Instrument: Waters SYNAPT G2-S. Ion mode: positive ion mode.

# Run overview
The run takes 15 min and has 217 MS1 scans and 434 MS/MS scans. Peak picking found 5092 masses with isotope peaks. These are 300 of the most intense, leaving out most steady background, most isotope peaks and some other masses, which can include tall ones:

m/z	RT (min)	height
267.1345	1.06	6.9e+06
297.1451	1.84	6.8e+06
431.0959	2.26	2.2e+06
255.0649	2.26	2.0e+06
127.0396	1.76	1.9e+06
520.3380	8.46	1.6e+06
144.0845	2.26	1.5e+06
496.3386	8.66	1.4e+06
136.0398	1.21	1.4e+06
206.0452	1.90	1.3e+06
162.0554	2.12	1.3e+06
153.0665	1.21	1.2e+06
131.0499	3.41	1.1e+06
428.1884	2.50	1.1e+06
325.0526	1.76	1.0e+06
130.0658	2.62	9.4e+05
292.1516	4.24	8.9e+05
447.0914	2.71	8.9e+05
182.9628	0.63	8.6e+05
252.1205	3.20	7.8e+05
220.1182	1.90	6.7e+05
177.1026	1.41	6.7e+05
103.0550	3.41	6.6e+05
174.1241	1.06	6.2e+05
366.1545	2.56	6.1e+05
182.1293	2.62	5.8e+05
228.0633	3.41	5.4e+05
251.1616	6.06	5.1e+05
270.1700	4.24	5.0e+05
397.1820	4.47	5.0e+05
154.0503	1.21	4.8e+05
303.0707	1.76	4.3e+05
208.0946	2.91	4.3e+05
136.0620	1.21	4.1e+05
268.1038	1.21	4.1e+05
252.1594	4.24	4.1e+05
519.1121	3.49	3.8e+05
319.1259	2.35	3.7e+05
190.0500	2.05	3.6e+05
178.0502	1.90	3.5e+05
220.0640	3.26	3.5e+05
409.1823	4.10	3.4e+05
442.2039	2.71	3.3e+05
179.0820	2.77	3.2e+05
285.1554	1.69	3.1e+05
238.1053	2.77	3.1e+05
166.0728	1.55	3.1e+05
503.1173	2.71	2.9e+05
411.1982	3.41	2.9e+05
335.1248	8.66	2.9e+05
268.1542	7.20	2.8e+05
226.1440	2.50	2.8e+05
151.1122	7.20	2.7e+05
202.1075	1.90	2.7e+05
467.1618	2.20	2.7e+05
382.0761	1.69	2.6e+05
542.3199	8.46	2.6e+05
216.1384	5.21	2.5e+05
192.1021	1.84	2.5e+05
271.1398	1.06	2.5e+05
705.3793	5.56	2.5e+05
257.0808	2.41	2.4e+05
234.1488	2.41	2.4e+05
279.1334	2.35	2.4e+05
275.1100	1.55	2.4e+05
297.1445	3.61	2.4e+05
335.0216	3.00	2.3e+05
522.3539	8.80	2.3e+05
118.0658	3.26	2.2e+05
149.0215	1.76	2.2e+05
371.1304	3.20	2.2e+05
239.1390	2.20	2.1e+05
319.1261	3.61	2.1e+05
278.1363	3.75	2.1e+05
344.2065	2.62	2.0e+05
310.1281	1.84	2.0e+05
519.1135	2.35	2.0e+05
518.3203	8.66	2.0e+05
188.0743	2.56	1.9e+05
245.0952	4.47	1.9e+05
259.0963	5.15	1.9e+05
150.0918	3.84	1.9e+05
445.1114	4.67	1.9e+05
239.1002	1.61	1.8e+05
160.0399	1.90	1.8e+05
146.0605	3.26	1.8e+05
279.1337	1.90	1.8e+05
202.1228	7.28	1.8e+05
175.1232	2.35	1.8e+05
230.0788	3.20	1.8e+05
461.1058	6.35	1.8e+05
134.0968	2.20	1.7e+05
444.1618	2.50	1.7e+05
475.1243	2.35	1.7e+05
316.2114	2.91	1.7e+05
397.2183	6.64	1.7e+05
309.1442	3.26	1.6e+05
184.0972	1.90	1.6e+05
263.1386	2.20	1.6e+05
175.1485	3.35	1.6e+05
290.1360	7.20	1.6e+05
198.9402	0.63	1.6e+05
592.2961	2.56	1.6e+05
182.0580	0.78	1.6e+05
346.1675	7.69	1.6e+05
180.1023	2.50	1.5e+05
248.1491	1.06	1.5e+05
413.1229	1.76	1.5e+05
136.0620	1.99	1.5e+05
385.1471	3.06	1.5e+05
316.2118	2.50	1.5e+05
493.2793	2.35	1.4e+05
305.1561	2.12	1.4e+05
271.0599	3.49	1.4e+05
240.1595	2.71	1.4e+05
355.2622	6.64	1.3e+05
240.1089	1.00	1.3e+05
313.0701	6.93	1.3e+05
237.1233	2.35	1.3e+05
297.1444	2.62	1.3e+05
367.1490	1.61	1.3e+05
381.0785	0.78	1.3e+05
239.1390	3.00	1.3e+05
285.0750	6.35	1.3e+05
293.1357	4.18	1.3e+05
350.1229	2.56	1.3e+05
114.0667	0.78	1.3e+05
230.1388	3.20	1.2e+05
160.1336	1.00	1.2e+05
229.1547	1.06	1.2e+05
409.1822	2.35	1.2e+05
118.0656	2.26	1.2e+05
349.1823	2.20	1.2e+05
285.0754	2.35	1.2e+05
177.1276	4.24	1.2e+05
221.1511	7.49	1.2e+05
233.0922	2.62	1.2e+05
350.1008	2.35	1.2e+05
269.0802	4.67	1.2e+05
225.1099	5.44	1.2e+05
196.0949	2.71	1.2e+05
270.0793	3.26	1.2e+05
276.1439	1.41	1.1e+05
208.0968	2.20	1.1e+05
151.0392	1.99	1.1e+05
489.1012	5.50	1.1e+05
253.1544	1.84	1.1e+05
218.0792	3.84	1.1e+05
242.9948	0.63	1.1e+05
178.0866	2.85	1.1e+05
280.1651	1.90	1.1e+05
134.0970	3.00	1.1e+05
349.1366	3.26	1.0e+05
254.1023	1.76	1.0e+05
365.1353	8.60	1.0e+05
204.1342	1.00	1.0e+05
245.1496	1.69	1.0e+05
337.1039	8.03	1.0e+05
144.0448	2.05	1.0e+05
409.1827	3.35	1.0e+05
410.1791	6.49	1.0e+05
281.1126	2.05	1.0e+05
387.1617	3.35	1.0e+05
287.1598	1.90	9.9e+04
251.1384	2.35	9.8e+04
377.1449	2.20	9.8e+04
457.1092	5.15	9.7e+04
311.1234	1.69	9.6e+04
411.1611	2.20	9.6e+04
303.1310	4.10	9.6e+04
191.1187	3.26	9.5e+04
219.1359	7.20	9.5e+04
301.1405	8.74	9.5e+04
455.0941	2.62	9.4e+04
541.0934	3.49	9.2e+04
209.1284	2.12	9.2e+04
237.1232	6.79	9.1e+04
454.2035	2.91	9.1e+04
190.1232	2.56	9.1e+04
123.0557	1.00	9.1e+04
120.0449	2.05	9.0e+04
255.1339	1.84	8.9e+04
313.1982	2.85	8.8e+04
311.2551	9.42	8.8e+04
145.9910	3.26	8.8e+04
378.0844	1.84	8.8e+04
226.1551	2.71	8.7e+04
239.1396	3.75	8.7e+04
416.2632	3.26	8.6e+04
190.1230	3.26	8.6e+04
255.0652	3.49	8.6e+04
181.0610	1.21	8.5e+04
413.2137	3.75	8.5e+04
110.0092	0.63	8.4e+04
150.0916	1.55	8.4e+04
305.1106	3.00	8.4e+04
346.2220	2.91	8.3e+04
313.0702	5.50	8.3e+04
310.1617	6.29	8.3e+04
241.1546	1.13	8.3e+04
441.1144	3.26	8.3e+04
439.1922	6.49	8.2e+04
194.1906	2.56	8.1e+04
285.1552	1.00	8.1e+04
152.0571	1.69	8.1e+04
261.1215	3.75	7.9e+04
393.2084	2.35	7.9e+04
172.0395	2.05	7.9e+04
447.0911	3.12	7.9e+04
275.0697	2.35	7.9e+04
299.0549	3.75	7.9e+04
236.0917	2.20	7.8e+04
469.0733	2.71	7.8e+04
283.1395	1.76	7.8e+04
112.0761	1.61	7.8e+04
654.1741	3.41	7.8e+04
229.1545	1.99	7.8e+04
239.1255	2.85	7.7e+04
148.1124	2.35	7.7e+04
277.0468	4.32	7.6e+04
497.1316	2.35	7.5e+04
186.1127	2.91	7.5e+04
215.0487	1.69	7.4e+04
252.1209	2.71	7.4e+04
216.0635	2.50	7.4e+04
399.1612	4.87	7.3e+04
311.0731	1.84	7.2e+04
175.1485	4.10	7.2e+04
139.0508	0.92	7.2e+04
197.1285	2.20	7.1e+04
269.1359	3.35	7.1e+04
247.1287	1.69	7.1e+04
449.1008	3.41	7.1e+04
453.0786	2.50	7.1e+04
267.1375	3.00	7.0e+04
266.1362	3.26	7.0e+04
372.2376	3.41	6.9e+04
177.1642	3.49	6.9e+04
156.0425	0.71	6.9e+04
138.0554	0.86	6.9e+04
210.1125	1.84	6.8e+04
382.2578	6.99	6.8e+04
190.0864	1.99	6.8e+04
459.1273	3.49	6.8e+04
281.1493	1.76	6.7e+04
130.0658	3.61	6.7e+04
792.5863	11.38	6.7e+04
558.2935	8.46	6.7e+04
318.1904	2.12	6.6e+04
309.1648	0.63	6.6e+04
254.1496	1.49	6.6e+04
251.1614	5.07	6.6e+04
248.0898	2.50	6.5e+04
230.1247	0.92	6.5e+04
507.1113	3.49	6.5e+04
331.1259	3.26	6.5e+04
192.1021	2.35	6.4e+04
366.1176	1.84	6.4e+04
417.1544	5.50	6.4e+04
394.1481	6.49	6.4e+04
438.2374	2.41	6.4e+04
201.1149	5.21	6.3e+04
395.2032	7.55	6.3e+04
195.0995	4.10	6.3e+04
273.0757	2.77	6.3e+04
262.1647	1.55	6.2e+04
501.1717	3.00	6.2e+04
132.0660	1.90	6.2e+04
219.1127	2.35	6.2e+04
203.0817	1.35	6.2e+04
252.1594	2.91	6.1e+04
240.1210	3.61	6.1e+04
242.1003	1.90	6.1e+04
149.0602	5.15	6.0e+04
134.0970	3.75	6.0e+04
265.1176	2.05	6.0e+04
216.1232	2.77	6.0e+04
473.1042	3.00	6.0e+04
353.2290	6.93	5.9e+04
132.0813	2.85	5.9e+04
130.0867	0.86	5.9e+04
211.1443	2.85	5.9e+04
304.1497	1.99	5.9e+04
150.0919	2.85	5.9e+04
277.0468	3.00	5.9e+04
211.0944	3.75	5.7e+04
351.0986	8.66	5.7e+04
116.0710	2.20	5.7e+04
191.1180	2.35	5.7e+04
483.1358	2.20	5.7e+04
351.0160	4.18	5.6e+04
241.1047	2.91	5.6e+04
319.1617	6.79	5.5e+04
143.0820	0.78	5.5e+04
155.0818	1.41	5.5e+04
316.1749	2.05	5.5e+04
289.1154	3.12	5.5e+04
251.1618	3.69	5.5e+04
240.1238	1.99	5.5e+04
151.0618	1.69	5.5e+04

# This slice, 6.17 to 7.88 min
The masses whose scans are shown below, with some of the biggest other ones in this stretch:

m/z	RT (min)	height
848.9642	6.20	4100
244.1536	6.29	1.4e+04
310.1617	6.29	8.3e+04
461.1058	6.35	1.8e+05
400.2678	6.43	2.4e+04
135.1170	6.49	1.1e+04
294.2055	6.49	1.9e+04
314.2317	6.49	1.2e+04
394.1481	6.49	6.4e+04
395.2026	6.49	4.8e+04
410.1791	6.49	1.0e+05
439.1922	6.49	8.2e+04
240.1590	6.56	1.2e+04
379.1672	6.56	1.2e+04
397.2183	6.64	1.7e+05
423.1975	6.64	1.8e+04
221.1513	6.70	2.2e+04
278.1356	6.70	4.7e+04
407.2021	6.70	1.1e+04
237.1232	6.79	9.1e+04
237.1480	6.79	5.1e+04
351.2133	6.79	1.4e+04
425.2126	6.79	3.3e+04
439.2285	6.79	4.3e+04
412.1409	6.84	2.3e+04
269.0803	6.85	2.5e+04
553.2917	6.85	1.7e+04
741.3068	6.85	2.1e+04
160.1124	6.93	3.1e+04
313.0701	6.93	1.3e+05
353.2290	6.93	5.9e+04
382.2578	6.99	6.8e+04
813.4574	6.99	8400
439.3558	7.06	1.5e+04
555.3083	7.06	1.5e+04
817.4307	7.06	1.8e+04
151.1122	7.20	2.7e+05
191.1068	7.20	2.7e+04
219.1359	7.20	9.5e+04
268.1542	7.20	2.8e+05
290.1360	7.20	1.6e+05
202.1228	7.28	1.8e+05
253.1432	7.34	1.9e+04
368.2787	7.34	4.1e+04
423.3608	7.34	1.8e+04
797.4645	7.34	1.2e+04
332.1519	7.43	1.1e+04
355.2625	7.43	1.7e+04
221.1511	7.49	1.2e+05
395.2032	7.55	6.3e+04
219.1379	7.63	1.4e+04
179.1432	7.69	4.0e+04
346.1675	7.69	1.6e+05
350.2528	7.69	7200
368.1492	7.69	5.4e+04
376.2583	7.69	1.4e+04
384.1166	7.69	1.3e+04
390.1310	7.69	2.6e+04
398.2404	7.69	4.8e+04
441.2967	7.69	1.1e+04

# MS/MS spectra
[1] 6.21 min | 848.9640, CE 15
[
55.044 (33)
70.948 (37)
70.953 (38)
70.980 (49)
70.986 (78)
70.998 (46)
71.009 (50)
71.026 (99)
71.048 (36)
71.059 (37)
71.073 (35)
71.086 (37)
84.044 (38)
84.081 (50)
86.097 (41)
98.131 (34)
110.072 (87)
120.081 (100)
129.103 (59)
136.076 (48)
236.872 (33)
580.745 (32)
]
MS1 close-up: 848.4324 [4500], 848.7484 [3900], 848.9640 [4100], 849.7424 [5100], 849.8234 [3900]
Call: Not annotated. The spectrum may be mixed.

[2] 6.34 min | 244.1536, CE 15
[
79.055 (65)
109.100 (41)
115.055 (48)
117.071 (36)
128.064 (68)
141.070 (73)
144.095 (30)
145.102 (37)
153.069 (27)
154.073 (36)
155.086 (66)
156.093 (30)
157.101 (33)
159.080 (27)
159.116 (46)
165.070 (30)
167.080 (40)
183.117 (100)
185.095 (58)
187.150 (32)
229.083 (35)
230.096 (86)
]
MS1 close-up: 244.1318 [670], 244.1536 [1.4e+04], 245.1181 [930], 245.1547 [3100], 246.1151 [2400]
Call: No annotation.

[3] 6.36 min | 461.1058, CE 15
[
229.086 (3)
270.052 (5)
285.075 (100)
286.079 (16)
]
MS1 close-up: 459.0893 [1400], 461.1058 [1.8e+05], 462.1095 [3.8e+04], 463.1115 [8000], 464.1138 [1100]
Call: Ion C22H21O11+, likely [M+H]+ of C22H20O11; structure open. (p = 0.97).
Peak formulas, by exact mass: m/z 285.075 C16H13O5+ (C6H8O6 lost)

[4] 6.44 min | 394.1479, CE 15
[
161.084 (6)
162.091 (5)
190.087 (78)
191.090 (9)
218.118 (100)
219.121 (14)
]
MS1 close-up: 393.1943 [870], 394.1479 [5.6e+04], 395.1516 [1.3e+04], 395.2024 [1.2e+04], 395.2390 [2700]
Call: Ion C19H24NO8+, likely [M+H]+ of C19H23NO8; structure open. (p = 0.85).
Peak formulas, by exact mass: m/z 162.091 C10H12NO+; m/z 190.087 C11H12NO2+; m/z 218.118 C13H16NO2+ (C6H8O6 lost)

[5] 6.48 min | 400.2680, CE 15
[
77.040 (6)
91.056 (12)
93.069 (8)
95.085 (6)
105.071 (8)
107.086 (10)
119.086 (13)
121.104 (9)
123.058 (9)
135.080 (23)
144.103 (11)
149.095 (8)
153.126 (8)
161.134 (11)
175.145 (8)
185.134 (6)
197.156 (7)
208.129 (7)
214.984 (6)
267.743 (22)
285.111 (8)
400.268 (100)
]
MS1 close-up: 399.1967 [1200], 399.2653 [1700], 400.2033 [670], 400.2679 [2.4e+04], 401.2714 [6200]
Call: Tentative composition C21H38NO6+. This spectrum alone may not be enough to confirm it.

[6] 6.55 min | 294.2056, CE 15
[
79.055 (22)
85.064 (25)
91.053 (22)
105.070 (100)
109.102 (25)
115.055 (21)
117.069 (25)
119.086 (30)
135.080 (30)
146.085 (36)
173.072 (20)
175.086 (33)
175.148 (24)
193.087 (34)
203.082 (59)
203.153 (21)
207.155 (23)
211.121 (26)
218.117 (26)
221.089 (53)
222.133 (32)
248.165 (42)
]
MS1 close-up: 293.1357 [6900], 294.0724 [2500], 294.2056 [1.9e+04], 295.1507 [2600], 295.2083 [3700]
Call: Ion C17H28NO3+, likely [M+H]+ of C17H27NO3; structure open.

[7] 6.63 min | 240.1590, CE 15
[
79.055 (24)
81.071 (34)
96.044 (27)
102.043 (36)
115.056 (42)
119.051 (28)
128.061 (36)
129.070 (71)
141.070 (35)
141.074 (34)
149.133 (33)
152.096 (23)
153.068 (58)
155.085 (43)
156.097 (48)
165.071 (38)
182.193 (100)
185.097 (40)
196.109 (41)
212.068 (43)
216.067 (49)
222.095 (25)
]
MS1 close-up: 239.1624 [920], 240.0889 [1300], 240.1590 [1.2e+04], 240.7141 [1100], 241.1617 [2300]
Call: Tentative composition C13H22NO3+. Much of the strong signal is not assigned to this ion. The spectrum may be mixed.

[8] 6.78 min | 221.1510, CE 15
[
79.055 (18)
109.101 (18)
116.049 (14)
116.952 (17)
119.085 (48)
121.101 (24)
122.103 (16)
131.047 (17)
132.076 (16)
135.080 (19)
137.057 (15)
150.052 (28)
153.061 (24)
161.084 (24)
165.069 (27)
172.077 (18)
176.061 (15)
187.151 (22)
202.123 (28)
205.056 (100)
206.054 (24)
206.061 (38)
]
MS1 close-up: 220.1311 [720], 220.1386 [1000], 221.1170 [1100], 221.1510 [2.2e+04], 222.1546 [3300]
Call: Unassigned.

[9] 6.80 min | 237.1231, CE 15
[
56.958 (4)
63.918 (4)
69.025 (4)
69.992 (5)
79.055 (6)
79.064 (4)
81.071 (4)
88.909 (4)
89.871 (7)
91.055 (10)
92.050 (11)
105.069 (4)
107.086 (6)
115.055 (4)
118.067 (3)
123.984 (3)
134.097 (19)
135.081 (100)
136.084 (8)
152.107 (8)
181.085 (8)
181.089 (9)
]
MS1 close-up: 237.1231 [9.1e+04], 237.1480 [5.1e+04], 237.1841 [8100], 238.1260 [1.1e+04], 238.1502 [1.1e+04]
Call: Tentative composition C12H17N2O3+. (p = 0.84).
Candidates for C12H16N2O3 [M+H]+, with the chance of each: Hexobarbital, CN1C(=O)NC(=O)C(C)(C2=CCCCC2)C1=O 0.34; Cyclobarbital, CCC1(C2=CCCCC2)C(=O)NC(=O)NC1=O 0.12; none of these 0.54
Peak formulas, by exact mass: m/z 69.992 C2NO2+ (C10H17NO lost); m/z 79.055 C6H7+ (C6H10N2O3 lost); m/z 91.055 C7H7+ (C5H10N2O3 lost); m/z 92.050 C6H6N+ (C6H11NO3 lost); m/z 107.086 C8H11+ (C4H6N2O3 lost); m/z 134.097 C9H12N+ (C3H5NO3 lost); m/z 135.081 C9H11O+ (C3H6N2O2 lost); m/z 152.107 C9H14NO+ (C3H3NO2 lost)

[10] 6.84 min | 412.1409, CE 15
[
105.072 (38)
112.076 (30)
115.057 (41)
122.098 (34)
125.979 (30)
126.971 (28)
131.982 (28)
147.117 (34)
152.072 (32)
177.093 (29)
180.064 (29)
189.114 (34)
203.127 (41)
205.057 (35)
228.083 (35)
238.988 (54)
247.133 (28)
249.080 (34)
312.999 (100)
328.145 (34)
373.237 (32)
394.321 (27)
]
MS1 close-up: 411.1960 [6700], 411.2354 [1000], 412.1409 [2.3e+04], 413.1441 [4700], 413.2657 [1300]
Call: Unassigned.

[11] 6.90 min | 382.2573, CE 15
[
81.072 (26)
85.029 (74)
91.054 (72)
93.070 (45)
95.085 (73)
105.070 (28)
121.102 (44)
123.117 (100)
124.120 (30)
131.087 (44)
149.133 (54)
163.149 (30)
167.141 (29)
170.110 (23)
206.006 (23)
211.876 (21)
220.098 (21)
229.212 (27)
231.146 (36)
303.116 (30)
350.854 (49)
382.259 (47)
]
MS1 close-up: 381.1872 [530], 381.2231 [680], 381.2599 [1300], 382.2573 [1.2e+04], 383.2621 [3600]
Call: [M+H]+ of CAR 14:3;O, C21H35NO5 (rule-based lipid annotation).
Peak formulas, by exact mass: m/z 85.029 C4H5O2+; m/z 91.054 C7H7+; m/z 93.070 C7H9+; m/z 95.085 C7H11+; m/z 105.070 C8H9+; m/z 121.102 C9H13+; m/z 123.117 C9H15+; m/z 131.087 C10H11+; m/z 149.133 C11H17+; m/z 163.149 C12H19+; m/z 170.110 C13H14+•; m/z 382.259 C21H36NO5+ (precursor)

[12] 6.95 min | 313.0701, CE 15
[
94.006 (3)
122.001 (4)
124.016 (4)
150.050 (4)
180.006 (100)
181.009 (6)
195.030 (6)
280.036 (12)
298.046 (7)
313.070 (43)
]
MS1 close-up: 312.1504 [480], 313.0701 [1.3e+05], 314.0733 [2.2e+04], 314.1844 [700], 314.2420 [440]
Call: Ion C17H13O6+, likely [M+H]+ of C17H12O6; structure open. (p = 0.99).
Candidates for C17H12O6 [M+H]+, with the chance of each: Betavulgarin, COc1c2c(cc3occ(-c4ccccc4O)c(=O)c13)OCO2 0.18; Irisone A, COc1ccccc1-c1coc2cc3c(c(O)c2c1=O)OCO3 0.05; COc1c2c(cc3oc(-c4ccccc4O)cc(=O)c13)OCO2 (in silico) 0.04; none of these 0.73
Peak formulas, by exact mass: m/z 195.030 C9H7O5+ (C8H6O lost); m/z 313.070 C17H13O6+ (precursor)

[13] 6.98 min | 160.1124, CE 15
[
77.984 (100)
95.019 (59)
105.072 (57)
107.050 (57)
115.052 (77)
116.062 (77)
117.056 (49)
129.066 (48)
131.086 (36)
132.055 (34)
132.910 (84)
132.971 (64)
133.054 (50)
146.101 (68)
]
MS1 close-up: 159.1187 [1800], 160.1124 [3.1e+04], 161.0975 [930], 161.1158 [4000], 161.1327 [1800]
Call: Tentative composition C11H14N+. A better scan would help confirm this. Much of the strong signal is not assigned to this ion.

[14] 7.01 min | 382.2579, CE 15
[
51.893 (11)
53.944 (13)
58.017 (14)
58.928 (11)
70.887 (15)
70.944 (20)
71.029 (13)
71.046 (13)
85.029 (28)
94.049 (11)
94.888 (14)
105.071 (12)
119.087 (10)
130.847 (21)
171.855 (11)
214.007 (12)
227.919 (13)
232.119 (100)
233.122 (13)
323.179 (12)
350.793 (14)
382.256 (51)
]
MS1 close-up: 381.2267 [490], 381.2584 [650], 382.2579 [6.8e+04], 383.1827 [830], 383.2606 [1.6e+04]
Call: Not annotated.

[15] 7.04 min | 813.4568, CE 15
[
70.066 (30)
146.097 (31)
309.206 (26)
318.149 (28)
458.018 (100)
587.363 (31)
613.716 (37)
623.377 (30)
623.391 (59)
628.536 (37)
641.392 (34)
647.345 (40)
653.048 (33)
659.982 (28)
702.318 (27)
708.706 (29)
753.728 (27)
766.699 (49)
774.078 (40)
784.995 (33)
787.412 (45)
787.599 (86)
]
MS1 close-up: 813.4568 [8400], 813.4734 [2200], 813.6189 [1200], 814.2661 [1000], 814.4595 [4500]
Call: Unassigned. The spectrum may be mixed.

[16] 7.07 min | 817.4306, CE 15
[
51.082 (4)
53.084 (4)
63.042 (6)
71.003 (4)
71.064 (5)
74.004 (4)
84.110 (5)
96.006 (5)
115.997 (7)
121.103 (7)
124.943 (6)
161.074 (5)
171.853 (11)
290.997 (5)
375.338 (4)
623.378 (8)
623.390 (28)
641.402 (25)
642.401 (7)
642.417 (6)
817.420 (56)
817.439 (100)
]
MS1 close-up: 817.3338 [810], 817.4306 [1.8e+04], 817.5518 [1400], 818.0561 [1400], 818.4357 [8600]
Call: Tentative composition C42H66NaO14+.

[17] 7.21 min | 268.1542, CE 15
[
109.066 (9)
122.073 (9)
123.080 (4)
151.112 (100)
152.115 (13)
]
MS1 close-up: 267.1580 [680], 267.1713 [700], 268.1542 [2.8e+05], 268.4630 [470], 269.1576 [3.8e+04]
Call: Tentative composition C14H22NO4+. A better scan would help confirm this. (p = 0.88).
Peak formulas, by exact mass: m/z 109.066 C7H9O+ (C7H13NO3 lost); m/z 151.112 C10H15O+ (C4H7NO3 lost)

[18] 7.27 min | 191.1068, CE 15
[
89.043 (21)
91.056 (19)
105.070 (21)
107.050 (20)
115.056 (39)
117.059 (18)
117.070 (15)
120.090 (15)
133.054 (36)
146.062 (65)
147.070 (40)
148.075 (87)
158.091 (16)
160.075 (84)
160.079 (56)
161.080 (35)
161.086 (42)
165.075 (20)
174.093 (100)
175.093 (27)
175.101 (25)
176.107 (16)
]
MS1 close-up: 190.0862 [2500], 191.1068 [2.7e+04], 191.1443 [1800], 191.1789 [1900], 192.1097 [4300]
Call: Tentative composition C12H15O2+. A better scan would help confirm this. Much of the strong signal is not assigned to this ion.

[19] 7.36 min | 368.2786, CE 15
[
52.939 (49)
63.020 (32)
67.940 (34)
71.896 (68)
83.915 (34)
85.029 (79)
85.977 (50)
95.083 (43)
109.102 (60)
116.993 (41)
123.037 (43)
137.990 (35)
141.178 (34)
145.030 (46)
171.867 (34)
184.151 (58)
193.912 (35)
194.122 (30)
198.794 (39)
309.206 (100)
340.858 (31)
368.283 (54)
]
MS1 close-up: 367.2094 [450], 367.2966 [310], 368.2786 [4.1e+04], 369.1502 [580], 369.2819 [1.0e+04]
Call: Precursor loses C3H9N to 309.206.

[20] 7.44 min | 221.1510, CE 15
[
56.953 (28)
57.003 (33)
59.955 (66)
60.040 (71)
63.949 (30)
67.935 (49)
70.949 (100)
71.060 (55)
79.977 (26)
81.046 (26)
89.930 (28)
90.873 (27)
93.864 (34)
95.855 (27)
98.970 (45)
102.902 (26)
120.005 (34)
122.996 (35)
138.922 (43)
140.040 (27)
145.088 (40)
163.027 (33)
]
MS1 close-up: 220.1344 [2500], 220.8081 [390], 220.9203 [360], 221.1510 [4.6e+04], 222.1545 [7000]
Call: Unassigned.

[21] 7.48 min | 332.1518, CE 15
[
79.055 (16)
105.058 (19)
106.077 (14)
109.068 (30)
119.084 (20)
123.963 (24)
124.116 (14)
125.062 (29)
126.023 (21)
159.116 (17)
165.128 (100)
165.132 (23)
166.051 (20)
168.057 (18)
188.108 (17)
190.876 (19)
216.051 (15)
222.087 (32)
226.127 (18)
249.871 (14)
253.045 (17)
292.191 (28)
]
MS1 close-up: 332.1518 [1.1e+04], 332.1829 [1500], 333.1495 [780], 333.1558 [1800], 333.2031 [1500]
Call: Not annotated.

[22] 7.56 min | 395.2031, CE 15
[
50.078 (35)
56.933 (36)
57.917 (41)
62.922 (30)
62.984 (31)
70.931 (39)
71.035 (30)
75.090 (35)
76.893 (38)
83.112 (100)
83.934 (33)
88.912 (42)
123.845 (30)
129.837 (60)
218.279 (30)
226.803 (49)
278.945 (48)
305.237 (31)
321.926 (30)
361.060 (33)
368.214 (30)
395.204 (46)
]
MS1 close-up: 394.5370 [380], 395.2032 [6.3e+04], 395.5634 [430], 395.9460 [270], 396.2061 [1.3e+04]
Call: No confident match or formula.

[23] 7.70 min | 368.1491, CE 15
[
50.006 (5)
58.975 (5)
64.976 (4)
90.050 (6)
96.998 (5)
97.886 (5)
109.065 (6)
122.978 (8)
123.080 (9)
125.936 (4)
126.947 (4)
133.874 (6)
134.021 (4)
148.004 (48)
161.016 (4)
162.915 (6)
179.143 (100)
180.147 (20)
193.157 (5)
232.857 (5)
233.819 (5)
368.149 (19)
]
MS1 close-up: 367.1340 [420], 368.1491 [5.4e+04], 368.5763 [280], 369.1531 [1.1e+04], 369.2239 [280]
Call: Tentative composition C16H27NNaO5S+. (p = 0.56).
Candidates for C16H27NO5S [M+Na]+, with the chance of each: CCCCCc1oc(CCC(=O)NCCS(=O)(=O)O)c(C)c1C (in silico) 0.11; none of these 0.89
Peak formulas, by exact mass: m/z 109.065 C7H9O+; m/z 123.080 C8H11O+; m/z 126.947 C2NaO3S+; m/z 134.021 C5H5NNaO2+; m/z 179.143 C12H19O+ (C4H8NNaO4S lost); m/z 193.157 C11H22NaO+ (C5H5NO4S lost); m/z 368.149 C16H27NNaO5S+ (precursor)

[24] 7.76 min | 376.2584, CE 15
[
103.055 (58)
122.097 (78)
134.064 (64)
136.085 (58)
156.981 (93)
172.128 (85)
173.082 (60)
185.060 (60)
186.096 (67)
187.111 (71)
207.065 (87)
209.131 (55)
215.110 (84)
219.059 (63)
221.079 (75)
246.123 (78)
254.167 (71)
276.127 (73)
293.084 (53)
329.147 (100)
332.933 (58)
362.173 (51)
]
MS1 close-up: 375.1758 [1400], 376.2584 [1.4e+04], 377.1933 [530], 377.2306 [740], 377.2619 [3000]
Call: Composition C21H34N3O3+; not identified further. A better scan would help confirm this.

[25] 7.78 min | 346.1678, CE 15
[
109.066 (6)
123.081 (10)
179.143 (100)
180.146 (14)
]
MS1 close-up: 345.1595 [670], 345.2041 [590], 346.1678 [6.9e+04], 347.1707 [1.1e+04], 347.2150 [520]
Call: Comes out with scan 23, and together they fit one molecule, C16H27NO5S, as [M+Na]+ there and [M+H]+ here. The ion is then C16H28NO5S+.
Peak formulas, by exact mass: m/z 109.066 C7H9O+; m/z 123.081 C8H11O+; m/z 179.143 C12H19O+ (C4H9NO4S lost)

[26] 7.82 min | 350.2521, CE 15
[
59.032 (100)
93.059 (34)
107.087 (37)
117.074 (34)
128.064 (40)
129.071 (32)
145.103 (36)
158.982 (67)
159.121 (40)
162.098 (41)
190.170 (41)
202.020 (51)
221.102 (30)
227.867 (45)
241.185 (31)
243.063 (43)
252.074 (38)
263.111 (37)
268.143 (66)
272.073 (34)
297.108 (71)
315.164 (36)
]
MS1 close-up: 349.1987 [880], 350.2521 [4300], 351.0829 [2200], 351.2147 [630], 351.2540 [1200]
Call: Not annotated.

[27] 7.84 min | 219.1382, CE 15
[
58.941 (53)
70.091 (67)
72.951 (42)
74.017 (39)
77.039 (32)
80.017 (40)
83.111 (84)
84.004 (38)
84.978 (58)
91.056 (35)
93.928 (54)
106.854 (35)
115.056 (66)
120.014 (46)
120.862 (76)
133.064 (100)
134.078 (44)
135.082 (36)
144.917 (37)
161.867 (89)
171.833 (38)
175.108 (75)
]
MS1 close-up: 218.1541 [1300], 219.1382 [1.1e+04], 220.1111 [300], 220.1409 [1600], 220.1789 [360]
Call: Tentative composition C14H19O2+. Much of the strong signal is not assigned to this ion.

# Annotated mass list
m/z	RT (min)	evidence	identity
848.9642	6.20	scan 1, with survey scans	probably an isotope peak of 848.6162
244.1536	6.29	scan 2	unassigned
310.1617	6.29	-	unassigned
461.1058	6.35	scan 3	probably C22H20O11 [M+H]+
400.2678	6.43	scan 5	tentatively C21H38NO6+
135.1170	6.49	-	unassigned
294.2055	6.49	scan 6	probably C17H27NO3 [M+H]+
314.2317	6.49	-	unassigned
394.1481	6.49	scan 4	probably C19H23NO8 [M+H]+
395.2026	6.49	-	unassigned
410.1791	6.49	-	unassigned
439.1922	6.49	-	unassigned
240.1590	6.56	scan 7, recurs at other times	tentatively C13H22NO3+ (the spectrum may be mixed) (perhaps background, or a peak's tail)
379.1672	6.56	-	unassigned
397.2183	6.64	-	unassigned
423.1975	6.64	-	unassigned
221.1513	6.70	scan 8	unassigned
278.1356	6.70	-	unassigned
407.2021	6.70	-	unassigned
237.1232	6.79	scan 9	tentatively C12H17N2O3+
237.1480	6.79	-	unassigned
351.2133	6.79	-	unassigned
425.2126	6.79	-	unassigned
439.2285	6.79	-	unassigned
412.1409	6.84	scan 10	unassigned
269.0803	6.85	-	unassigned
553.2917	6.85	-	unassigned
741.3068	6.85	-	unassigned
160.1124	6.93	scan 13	tentatively C11H14N+ (the spectrum may be mixed)
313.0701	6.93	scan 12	probably C17H12O6 [M+H]+
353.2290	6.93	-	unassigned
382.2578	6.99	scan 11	CAR 14:3;O, C21H35NO5 [M+H]+
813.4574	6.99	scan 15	unassigned
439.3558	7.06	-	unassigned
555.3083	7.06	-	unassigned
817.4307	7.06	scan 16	tentatively C42H66NaO14+
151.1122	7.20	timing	probably an in-source fragment of the molecule that gives 268.1542 (tentatively C14H22NO4+)
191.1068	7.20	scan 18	tentatively C12H15O2+ (the spectrum may be mixed)
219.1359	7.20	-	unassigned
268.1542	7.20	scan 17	tentatively C14H22NO4+
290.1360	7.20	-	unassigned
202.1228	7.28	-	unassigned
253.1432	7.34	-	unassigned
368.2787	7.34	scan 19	unassigned
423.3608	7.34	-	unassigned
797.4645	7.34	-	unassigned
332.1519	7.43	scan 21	unassigned
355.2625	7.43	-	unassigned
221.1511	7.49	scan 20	unassigned
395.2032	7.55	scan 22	unassigned
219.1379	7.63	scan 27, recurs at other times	tentatively C14H19O2+ (the spectrum may be mixed) (perhaps background, or a peak's tail)
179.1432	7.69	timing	probably an in-source fragment of the molecule that gives 346.1675 (C16H27NO5S)
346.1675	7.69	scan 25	C16H28NO5S+, which with 368.1492, 390.1310 and 179.1432 fits [M+H]+ of C16H27NO5S
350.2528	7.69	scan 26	unassigned
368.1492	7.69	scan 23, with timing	probably [M+Na]+ of the molecule that gives 346.1675 (C16H27NO5S)
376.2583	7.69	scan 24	probably C21H34N3O3+
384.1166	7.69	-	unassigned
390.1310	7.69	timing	probably [M+2Na-H]+ of the molecule that gives 346.1675 (C16H27NO5S)
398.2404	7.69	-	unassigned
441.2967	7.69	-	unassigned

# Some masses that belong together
- At 7.69 min, 4 masses probably come from one molecule, C16H27NO5S: 346.1675 [M+H]+, 368.1492 [M+Na]+, 390.1310 [M+2Na-H]+ and 179.1432 fragment.